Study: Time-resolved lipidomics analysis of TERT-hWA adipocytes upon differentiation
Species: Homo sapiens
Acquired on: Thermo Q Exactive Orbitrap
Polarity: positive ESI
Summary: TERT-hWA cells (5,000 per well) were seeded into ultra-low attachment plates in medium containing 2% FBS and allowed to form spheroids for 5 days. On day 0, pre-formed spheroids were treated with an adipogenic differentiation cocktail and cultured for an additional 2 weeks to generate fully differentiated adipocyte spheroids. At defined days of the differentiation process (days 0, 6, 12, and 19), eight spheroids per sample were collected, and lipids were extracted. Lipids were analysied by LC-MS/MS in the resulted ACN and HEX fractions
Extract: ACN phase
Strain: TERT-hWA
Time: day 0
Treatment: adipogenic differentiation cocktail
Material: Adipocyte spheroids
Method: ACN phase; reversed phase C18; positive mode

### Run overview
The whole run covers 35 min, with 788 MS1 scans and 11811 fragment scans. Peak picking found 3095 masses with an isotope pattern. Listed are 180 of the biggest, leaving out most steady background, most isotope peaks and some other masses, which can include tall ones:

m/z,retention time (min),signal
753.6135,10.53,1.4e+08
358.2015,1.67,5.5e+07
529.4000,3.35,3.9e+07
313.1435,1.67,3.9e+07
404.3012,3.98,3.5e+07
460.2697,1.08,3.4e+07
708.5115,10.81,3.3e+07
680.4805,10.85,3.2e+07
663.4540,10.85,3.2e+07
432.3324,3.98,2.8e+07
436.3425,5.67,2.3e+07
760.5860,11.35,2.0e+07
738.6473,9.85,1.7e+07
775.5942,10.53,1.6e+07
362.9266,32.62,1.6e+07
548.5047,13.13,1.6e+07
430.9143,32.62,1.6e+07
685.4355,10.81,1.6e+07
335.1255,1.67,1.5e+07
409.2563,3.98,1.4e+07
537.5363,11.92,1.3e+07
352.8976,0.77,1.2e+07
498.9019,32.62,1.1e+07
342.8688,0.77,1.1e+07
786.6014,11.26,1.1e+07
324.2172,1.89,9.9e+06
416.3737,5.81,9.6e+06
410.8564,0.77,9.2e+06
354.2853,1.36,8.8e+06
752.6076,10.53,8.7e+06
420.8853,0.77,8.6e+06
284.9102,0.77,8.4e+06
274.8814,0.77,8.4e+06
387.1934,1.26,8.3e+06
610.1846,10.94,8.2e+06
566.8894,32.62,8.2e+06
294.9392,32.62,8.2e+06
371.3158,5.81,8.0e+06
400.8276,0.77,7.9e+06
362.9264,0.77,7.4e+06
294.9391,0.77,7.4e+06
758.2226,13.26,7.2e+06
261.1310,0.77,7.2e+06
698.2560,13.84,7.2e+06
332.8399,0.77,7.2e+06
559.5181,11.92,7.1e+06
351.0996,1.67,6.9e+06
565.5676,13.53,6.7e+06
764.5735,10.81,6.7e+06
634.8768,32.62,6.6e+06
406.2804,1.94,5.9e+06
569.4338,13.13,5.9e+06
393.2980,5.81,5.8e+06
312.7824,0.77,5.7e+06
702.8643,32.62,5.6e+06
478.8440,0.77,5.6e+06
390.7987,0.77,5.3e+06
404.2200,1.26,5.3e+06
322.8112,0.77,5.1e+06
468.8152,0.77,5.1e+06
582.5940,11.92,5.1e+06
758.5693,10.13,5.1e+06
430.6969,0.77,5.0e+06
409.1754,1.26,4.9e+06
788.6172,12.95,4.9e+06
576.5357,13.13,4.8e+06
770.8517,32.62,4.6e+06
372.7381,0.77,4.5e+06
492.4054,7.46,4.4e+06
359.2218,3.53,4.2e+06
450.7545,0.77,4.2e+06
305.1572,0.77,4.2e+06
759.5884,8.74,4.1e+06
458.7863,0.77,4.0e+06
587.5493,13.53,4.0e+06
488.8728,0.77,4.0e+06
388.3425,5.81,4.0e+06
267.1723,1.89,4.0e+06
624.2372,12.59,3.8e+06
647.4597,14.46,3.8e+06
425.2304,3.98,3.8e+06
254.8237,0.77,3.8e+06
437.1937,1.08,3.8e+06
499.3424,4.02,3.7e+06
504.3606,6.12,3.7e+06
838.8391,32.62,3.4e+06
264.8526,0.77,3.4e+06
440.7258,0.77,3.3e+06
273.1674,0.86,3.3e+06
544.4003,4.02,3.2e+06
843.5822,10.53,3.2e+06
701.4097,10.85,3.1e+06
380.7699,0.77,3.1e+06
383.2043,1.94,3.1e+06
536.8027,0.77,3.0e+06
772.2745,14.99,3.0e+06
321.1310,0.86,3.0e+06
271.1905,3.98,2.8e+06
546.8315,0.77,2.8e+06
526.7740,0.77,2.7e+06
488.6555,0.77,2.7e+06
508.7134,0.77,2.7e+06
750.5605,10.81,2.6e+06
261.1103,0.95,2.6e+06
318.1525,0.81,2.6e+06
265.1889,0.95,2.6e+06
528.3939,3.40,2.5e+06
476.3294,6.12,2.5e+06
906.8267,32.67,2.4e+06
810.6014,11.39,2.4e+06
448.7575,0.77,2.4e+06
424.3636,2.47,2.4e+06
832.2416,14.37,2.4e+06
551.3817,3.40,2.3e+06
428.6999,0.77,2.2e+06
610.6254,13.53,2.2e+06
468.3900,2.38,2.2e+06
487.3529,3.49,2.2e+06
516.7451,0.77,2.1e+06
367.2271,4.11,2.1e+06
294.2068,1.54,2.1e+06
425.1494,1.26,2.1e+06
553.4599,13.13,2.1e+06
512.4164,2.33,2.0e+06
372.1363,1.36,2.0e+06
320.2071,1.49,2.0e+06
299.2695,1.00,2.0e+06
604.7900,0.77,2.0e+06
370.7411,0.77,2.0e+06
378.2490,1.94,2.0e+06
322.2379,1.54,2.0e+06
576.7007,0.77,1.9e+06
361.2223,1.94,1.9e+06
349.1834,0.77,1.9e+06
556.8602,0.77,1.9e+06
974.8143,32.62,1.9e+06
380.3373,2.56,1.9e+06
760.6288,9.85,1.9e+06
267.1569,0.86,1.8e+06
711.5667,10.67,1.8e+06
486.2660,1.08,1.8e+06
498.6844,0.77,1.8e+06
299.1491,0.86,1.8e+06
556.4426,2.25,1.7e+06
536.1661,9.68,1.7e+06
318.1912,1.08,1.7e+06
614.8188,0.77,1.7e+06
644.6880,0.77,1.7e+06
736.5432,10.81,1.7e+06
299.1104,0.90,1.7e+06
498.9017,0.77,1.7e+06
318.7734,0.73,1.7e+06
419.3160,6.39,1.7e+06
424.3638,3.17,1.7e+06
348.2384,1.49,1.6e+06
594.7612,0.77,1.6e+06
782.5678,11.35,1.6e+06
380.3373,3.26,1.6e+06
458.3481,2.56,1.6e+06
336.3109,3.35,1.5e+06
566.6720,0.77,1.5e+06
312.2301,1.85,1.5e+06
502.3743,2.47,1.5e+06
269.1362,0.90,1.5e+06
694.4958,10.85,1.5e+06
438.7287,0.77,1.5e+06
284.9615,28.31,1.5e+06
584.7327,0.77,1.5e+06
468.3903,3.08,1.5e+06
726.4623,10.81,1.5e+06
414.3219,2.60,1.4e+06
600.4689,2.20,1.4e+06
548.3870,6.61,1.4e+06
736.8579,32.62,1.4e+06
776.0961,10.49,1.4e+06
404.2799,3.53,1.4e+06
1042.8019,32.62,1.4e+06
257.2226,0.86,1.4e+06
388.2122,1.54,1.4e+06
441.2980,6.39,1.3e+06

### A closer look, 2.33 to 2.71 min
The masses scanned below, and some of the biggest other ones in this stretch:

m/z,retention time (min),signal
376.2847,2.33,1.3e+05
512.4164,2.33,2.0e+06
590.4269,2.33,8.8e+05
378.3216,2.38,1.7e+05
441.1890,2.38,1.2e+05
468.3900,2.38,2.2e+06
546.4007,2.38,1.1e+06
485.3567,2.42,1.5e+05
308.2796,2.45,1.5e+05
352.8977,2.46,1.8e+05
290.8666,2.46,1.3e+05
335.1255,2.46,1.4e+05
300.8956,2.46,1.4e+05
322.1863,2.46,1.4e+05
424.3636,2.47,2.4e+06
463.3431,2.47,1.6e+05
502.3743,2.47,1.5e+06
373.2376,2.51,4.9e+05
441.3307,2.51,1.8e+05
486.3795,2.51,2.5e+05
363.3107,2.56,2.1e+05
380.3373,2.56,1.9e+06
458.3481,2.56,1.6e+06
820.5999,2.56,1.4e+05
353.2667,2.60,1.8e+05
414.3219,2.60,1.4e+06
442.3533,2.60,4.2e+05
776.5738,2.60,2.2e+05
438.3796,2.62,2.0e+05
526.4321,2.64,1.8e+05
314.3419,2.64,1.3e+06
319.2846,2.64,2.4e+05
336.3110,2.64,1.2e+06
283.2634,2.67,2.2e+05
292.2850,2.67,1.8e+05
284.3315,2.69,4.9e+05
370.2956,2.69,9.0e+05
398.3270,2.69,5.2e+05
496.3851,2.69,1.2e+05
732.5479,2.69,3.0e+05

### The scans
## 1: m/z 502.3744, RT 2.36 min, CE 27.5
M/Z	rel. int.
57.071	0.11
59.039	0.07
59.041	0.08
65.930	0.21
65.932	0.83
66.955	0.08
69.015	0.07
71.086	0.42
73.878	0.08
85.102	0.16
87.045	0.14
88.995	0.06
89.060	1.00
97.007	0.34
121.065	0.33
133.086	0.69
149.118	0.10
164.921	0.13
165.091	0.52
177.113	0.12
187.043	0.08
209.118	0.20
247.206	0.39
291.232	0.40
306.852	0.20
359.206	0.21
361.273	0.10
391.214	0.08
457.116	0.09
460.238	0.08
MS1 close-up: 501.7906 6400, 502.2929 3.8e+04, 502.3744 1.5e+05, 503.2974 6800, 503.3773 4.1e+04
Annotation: Tentatively CCCCCCCCCc1ccc(OCCOCCOCCOCCOCCOCCO)cc1 or a related isomer (C27H48O7, [M+NH4]+). Estimated probability 0.52.
Chance of each structure for C27H48O7 [M+NH4]+: 41% CCCCCCCCCc1ccc(OCCOCCOCCOCCOCCOCCO)cc1; 15% CCCCCCC(C)(C)c1ccc(OCCOCCOCCOCCOCCOCCO)cc1; 5% CCCCCCCCCc1ccccc1OCCOCCOCCOCCOCCOCCO; 39% not listed
Peak formulas, by exact mass: 57.071 C4H9+; 71.086 C5H11+; 85.102 C6H13+; 87.045 C4H7O2+; 121.065 C8H9O+; 149.118 C7H17O3+; 165.091 C10H13O2+; 209.118 C12H17O3+; 247.206 C17H27O+; 359.206 C18H31O7+ (C9H21N lost)

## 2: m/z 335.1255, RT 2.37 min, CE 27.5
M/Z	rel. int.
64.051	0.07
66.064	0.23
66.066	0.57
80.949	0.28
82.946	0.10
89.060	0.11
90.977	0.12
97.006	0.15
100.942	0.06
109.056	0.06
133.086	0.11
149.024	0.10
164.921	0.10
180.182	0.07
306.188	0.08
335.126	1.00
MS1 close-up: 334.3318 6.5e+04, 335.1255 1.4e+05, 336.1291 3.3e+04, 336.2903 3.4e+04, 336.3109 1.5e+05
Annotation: Ion formula C19H20NaO4+; adduct and structure open. Another ion of the same compound would help confirm this.

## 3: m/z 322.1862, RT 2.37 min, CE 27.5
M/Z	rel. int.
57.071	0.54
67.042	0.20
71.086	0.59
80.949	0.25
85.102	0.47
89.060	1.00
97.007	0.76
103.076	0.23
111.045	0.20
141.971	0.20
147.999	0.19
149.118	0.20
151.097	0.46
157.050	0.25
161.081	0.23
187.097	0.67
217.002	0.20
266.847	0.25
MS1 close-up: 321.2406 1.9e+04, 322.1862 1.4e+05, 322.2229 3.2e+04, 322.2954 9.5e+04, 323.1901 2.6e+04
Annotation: Tentative composition C14H28NO7+. The call may need more than this one scan. Estimated probability 0.82. The spectrum may be mixed.
Peak formulas, by exact mass: 57.071 C4H9+; 71.086 C5H11+; 85.102 C6H13+; 89.060 C4H9O2+; 103.076 C5H11O2+; 111.045 C6H7O2+; 149.118 C7H17O3+ (C7H11NO4 lost); 151.097 C6H15O4+ (C8H13NO3 lost); 157.050 C7H9O4+; 161.081 C7H13O4+ (C7H15NO3 lost); 187.097 C9H15O4+ (C5H13NO3 lost)

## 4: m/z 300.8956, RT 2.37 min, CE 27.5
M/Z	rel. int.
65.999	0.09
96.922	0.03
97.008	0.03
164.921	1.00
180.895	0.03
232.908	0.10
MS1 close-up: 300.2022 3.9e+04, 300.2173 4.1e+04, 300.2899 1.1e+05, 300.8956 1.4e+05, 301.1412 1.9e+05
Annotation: Likely inorganic or metal-containing ion. Estimated probability 0.80. The spectrum may be mixed.

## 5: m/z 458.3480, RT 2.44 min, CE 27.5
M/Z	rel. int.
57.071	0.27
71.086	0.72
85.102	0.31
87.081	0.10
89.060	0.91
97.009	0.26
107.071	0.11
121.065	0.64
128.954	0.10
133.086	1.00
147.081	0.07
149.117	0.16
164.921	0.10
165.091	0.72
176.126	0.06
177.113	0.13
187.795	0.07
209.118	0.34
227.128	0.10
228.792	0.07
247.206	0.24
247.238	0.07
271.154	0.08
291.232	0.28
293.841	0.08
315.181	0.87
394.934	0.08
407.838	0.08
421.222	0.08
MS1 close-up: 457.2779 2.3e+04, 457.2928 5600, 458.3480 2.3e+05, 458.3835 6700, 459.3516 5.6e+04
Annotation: Tentatively CCCCCCCCCc1ccc(OCCOCCOCCOCCOCCO)cc1 or a related isomer (C25H44O6, [M+NH4]+). Estimated probability 0.51.
Chance of each structure for C25H44O6 [M+NH4]+: 17% CCCCCCCCCc1ccc(OCCOCCOCCOCCOCCO)cc1; 13% CCCCCCC(C)(C)c1ccc(OCCOCCOCCOCCOCCO)cc1; 70% not listed
Peak formulas, by exact mass: 57.071 C4H9+; 71.086 C5H11+; 85.102 C6H13+; 87.081 C5H11O+; 107.071 C4H11O3+; 121.065 C8H9O+; 147.081 C10H11O+; 149.117 C7H17O3+; 165.091 C10H13O2+; 209.118 C12H17O3+; 227.128 C12H19O4+; 247.206 C17H27O+; 271.154 C14H23O5+ (C11H25NO lost); 315.181 C16H27O6+ (C9H21N lost)

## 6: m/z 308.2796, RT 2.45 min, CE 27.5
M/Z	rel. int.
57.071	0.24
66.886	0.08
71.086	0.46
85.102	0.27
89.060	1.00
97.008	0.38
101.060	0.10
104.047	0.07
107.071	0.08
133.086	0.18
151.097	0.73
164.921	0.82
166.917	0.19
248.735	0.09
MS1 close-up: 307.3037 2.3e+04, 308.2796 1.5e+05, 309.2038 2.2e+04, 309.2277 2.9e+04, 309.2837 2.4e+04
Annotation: Ion C16H38NO4+, likely [M+NH4]+ of C16H34O4; structure open. Estimated probability 0.86.
Chance of each structure for C16H34O4 [M+NH4]+: 22% 2-[2-(2-decoxyethoxy)ethoxy]ethanol, CCCCCCCCCCOCCOCCOCCO; 16% 2-[2-(2-decan-2-yloxyethoxy)ethoxy]ethanol, CCCCCCCCC(C)OCCOCCOCCO; 3% 2-[2-[2-(3-methylnonoxy)ethoxy]ethoxy]ethanol, CCCCCCC(C)CCOCCOCCOCCO; 3% 2-[2-(2-decan-3-yloxyethoxy)ethoxy]ethanol, CCCCCCCC(CC)OCCOCCOCCO; 56% not listed
Peak formulas, by exact mass: 57.071 C4H9+; 71.086 C5H11+; 85.102 C6H13+; 101.060 C5H9O2+; 107.071 C4H11O3+; 151.097 C6H15O4+ (C10H23N lost)

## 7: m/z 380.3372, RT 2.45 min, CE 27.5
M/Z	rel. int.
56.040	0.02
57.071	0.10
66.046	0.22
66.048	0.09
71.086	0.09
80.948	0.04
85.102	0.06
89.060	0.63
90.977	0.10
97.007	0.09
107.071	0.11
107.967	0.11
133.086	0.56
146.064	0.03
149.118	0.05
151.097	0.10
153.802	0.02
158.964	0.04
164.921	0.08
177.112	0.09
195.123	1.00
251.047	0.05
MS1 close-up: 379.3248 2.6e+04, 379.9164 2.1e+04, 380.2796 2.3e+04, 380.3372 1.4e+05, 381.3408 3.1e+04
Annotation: Tentatively 3,6,9,12-Tetraoxatetracosan-1-ol, CCCCCCCCCCCCOCCOCCOCCOCCO or a related isomer (C20H42O5, [M+NH4]+). Estimated probability 0.67. Class: Organooxygen compounds.
Peak formulas, by exact mass: 57.071 C4H9+; 71.086 C5H11+; 85.102 C6H13+; 107.071 C4H11O3+; 149.118 C7H17O3+; 151.097 C6H15O4+; 195.123 C8H19O5+ (C12H27N lost)

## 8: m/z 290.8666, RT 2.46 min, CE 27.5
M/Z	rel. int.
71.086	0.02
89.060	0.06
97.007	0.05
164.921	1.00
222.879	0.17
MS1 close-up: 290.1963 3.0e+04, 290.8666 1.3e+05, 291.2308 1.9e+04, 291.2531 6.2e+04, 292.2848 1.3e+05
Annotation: Likely inorganic or metal-containing ion. Estimated probability 0.80.

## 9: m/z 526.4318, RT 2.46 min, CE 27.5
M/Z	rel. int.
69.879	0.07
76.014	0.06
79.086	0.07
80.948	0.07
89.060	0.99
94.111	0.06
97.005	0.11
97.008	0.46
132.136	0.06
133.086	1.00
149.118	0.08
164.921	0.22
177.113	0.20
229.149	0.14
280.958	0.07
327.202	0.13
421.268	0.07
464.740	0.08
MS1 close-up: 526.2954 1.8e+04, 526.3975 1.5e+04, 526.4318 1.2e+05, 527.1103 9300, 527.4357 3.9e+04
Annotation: Ion C27H60NO8+, likely [M+NH4]+ of C27H56O8; structure open. A better scan would help confirm this. Estimated probability 0.80.
Chance of each structure for C27H56O8 [M+NH4]+: 32% CCCCCCCCCCCCCOCCOCCOCCOCCOCCOCCOCCO; 5% CC(C)CCCCCCCCCCOCCOCCOCCOCCOCCOCCOCCO; 63% not listed
Peak formulas, by exact mass: 149.118 C7H17O3+; 327.202 C14H31O8+ (C13H29N lost)

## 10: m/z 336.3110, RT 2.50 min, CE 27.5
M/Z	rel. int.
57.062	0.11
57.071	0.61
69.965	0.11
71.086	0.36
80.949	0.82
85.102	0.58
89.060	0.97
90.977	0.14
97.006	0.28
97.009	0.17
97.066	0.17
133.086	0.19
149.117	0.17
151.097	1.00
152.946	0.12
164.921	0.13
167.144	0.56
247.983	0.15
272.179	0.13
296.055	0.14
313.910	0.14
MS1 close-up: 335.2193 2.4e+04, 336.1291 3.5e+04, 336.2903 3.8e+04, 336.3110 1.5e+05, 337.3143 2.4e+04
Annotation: Tentatively Triethylene Glycol Monododecyl Ether, CCCCCCCCCCCCOCCOCCOCCO or a related isomer (C18H38O4, [M+NH4]+). Estimated probability 0.68.
Peak formulas, by exact mass: 57.071 C4H9+; 71.086 C5H11+; 85.102 C6H13+; 97.066 C6H9O+; 149.117 C7H17O3+ (C11H25NO lost); 151.097 C6H15O4+ (C12H27N lost); 167.144 C11H19O+

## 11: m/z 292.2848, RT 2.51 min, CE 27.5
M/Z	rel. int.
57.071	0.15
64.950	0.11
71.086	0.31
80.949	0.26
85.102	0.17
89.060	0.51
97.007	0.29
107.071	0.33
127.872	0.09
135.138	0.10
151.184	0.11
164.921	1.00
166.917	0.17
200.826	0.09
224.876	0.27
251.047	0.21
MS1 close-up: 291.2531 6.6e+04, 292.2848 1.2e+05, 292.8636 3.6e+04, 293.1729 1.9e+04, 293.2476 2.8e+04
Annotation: Ion formula C16H38NO3+; adduct and structure open. A better scan would help confirm this. Some main peaks are unassigned, so the spectrum may be mixed.

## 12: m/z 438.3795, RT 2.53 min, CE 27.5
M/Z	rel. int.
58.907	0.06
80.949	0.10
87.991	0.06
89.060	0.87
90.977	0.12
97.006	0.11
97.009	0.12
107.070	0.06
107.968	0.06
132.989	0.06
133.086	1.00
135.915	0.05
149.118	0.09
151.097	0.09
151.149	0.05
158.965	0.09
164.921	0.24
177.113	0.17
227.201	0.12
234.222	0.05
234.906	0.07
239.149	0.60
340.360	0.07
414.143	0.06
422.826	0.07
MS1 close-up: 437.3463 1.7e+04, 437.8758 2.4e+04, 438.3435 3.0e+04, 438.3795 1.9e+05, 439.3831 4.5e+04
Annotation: Ion C23H52NO6+, likely [M+NH4]+ of C23H48O6; structure open. Estimated probability 0.83.
Chance of each structure for C23H48O6 [M+NH4]+: 15% 2-[2-[2-[2-(2-tridecoxyethoxy)ethoxy]ethoxy]ethoxy]ethanol, CCCCCCCCCCCCCOCCOCCOCCOCCOCCO; 8% CCCCCCCCCCCC(C)OCCOCCOCCOCCOCCO (in silico); 77% not listed
Peak formulas, by exact mass: 107.070 C4H11O3+; 149.118 C7H17O3+; 151.097 C6H15O4+; 151.149 C11H19+; 227.201 C14H27O2+; 234.222 C16H28N+; 239.149 C10H23O6+ (C13H29N lost)

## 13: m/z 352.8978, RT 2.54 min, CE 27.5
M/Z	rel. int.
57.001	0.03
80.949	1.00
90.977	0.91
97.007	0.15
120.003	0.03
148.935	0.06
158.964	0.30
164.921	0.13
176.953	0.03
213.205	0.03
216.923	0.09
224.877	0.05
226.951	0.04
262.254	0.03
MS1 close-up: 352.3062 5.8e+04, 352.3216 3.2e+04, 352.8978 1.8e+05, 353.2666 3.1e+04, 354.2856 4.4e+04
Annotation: Likely inorganic or metal-containing ion. Estimated probability 0.80.

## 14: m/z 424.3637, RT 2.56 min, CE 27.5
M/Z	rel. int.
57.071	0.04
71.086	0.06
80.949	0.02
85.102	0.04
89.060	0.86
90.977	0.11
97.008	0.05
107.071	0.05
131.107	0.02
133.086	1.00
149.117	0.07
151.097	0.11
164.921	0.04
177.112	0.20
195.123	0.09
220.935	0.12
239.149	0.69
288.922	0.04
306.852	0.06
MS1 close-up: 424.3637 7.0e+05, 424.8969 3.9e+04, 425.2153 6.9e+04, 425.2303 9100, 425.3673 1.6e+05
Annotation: Likely Laureth-5, CCCCCCCCCCCCOCCOCCOCCOCCOCCO or a close isomer (C22H46O6, [M+NH4]+). Estimated probability 0.76. Class: Organooxygen compounds.
Chance of each structure for C22H46O6 [M+NH4]+: 48% Laureth-5, CCCCCCCCCCCCOCCOCCOCCOCCOCCO; 17% CCCCCCCCCCC(C)OCCOCCOCCOCCOCCO; 9% CCCCCCCCCC(CC)OCCOCCOCCOCCOCCO; 4% CCCCCCCC(CCCC)OCCOCCOCCOCCOCCO; 22% not listed
Peak formulas, by exact mass: 57.071 C4H9+; 71.086 C5H11+; 107.071 C4H11O3+; 149.117 C7H17O3+; 151.097 C6H15O4+; 195.123 C8H19O5+; 239.149 C10H23O6+ (C12H27N lost)

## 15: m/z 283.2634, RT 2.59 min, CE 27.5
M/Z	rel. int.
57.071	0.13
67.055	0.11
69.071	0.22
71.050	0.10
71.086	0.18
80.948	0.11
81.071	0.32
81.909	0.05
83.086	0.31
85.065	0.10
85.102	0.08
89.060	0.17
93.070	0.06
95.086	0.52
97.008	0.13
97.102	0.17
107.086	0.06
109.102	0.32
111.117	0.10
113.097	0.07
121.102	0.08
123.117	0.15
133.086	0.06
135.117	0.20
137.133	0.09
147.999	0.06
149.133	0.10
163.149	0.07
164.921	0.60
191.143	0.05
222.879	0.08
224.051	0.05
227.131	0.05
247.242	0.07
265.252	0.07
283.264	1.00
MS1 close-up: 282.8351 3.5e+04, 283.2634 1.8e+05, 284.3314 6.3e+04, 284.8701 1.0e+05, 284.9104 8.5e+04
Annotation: Ion C18H35O2+, likely [M+H]+ of C18H34O2; structure open. Estimated probability 0.91.
Peak formulas, by exact mass: 57.071 C4H9+; 67.055 C5H7+; 69.071 C5H9+; 71.050 C4H7O+; 71.086 C5H11+; 81.071 C6H9+; 83.086 C6H11+; 85.065 C5H9O+ (C13H26O lost); 85.102 C6H13+ (C12H22O2 lost); 93.070 C7H9+; 95.086 C7H11+ (C11H24O2 lost); 97.102 C7H13+ (C11H22O2 lost); 107.086 C8H11+; 109.102 C8H13+ (C10H22O2 lost); 111.117 C8H15+ (C10H20O2 lost); 113.097 C7H13O+ (C11H22O lost); 121.102 C9H13+; 123.117 C9H15+ (C9H20O2 lost); 135.117 C10H15+; 137.133 C10H17+ (C8H18O2 lost); 149.133 C11H17+; 247.242 C18H31+ (2 H2O lost); 283.264 precursor

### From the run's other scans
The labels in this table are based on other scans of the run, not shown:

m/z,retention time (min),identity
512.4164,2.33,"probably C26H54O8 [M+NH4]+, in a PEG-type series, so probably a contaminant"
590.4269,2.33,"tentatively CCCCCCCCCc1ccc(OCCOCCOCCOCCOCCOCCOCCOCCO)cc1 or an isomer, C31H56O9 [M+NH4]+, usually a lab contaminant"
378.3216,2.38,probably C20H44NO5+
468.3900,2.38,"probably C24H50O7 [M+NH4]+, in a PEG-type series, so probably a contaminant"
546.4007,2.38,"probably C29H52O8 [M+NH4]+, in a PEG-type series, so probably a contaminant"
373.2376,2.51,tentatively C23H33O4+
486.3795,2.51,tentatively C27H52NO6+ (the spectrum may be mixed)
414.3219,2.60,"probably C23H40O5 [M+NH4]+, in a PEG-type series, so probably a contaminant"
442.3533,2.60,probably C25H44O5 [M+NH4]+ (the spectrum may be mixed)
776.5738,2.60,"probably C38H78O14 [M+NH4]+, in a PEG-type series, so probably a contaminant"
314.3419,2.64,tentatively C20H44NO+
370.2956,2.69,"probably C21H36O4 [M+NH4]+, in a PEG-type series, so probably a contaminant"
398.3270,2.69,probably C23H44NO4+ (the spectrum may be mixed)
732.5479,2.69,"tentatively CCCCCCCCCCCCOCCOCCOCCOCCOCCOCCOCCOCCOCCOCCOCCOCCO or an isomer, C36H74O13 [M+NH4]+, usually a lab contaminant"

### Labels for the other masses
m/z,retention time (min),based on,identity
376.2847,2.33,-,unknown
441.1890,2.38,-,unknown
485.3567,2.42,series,"likely a PEG-type polymer or detergent, one of a series with steps of C2H4O"
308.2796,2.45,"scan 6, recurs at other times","probably C16H34O4 [M+NH4]+ (perhaps background, or a peak's tail)"
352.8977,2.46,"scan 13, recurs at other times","probably an inorganic or metal-containing ion (perhaps background, or a peak's tail)"
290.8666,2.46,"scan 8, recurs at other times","probably an inorganic or metal-containing ion (perhaps background, or a peak's tail)"
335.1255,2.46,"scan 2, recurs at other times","probably C19H20NaO4+ (perhaps background, or a peak's tail)"
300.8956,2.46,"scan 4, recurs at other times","probably an inorganic or metal-containing ion (perhaps background, or a peak's tail)"
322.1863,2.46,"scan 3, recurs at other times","tentatively C14H28NO7+ (the spectrum may be mixed) (perhaps background, or a peak's tail)"
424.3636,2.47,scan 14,"likely Laureth-5 or an isomer, C22H46O6 [M+NH4]+, usually a lab contaminant"
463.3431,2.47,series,"likely a PEG-type polymer or detergent, one of a series with steps of C2H4O"
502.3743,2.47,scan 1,"tentatively CCCCCCCCCc1ccc(OCCOCCOCCOCCOCCOCCO)cc1 or an isomer, C27H48O7 [M+NH4]+, usually a lab contaminant"
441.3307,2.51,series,"likely a PEG-type polymer or detergent, one of a series with steps of C2H4O"
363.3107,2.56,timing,"probably [M+H]+ of the molecule that gives 380.3373 (tentatively 3,6,9,12-Tetraoxatetracosan-1-ol or an isomer), usually a lab contaminant"
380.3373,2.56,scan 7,"tentatively 3,6,9,12-Tetraoxatetracosan-1-ol or an isomer, C20H42O5 [M+NH4]+, usually a lab contaminant"
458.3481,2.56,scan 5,"tentatively CCCCCCCCCc1ccc(OCCOCCOCCOCCOCCO)cc1 or an isomer, C25H44O6 [M+NH4]+, usually a lab contaminant"
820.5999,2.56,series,"likely a PEG-type polymer or detergent, one of a series with steps of C2H4O"
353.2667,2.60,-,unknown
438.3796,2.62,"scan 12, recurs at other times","probably C23H48O6 [M+NH4]+ (perhaps background, or a peak's tail)"
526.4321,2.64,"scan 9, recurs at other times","probably C27H56O8 [M+NH4]+ (perhaps background, or a peak's tail)"
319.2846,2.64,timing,"probably [M+H]+ of the molecule that gives 336.3110 (tentatively Triethylene Glycol Monododecyl Ether or an isomer), usually a lab contaminant"
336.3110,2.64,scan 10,"tentatively Triethylene Glycol Monododecyl Ether or an isomer, C18H38O4 [M+NH4]+, usually a lab contaminant"
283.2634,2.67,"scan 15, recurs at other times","probably C18H34O2 [M+H]+ (perhaps background, or a peak's tail)"
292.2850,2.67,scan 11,probably C16H38NO3+ (the spectrum may be mixed)
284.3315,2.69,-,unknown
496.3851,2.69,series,"likely a PEG-type polymer or detergent, one of a series with steps of C2H4O"

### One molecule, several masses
- At 2.56 min, 2 masses probably come from one molecule, tentatively 3,6,9,12-Tetraoxatetracosan-1-ol or an isomer (C20H42O5), usually a lab contaminant: 380.3373 [M+NH4]+ and 363.3107 [M+H]+.
- At 2.64 min, 2 masses probably come from one molecule, tentatively Triethylene Glycol Monododecyl Ether or an isomer (C18H38O4), usually a lab contaminant: 336.3110 [M+NH4]+ and 319.2846 [M+H]+.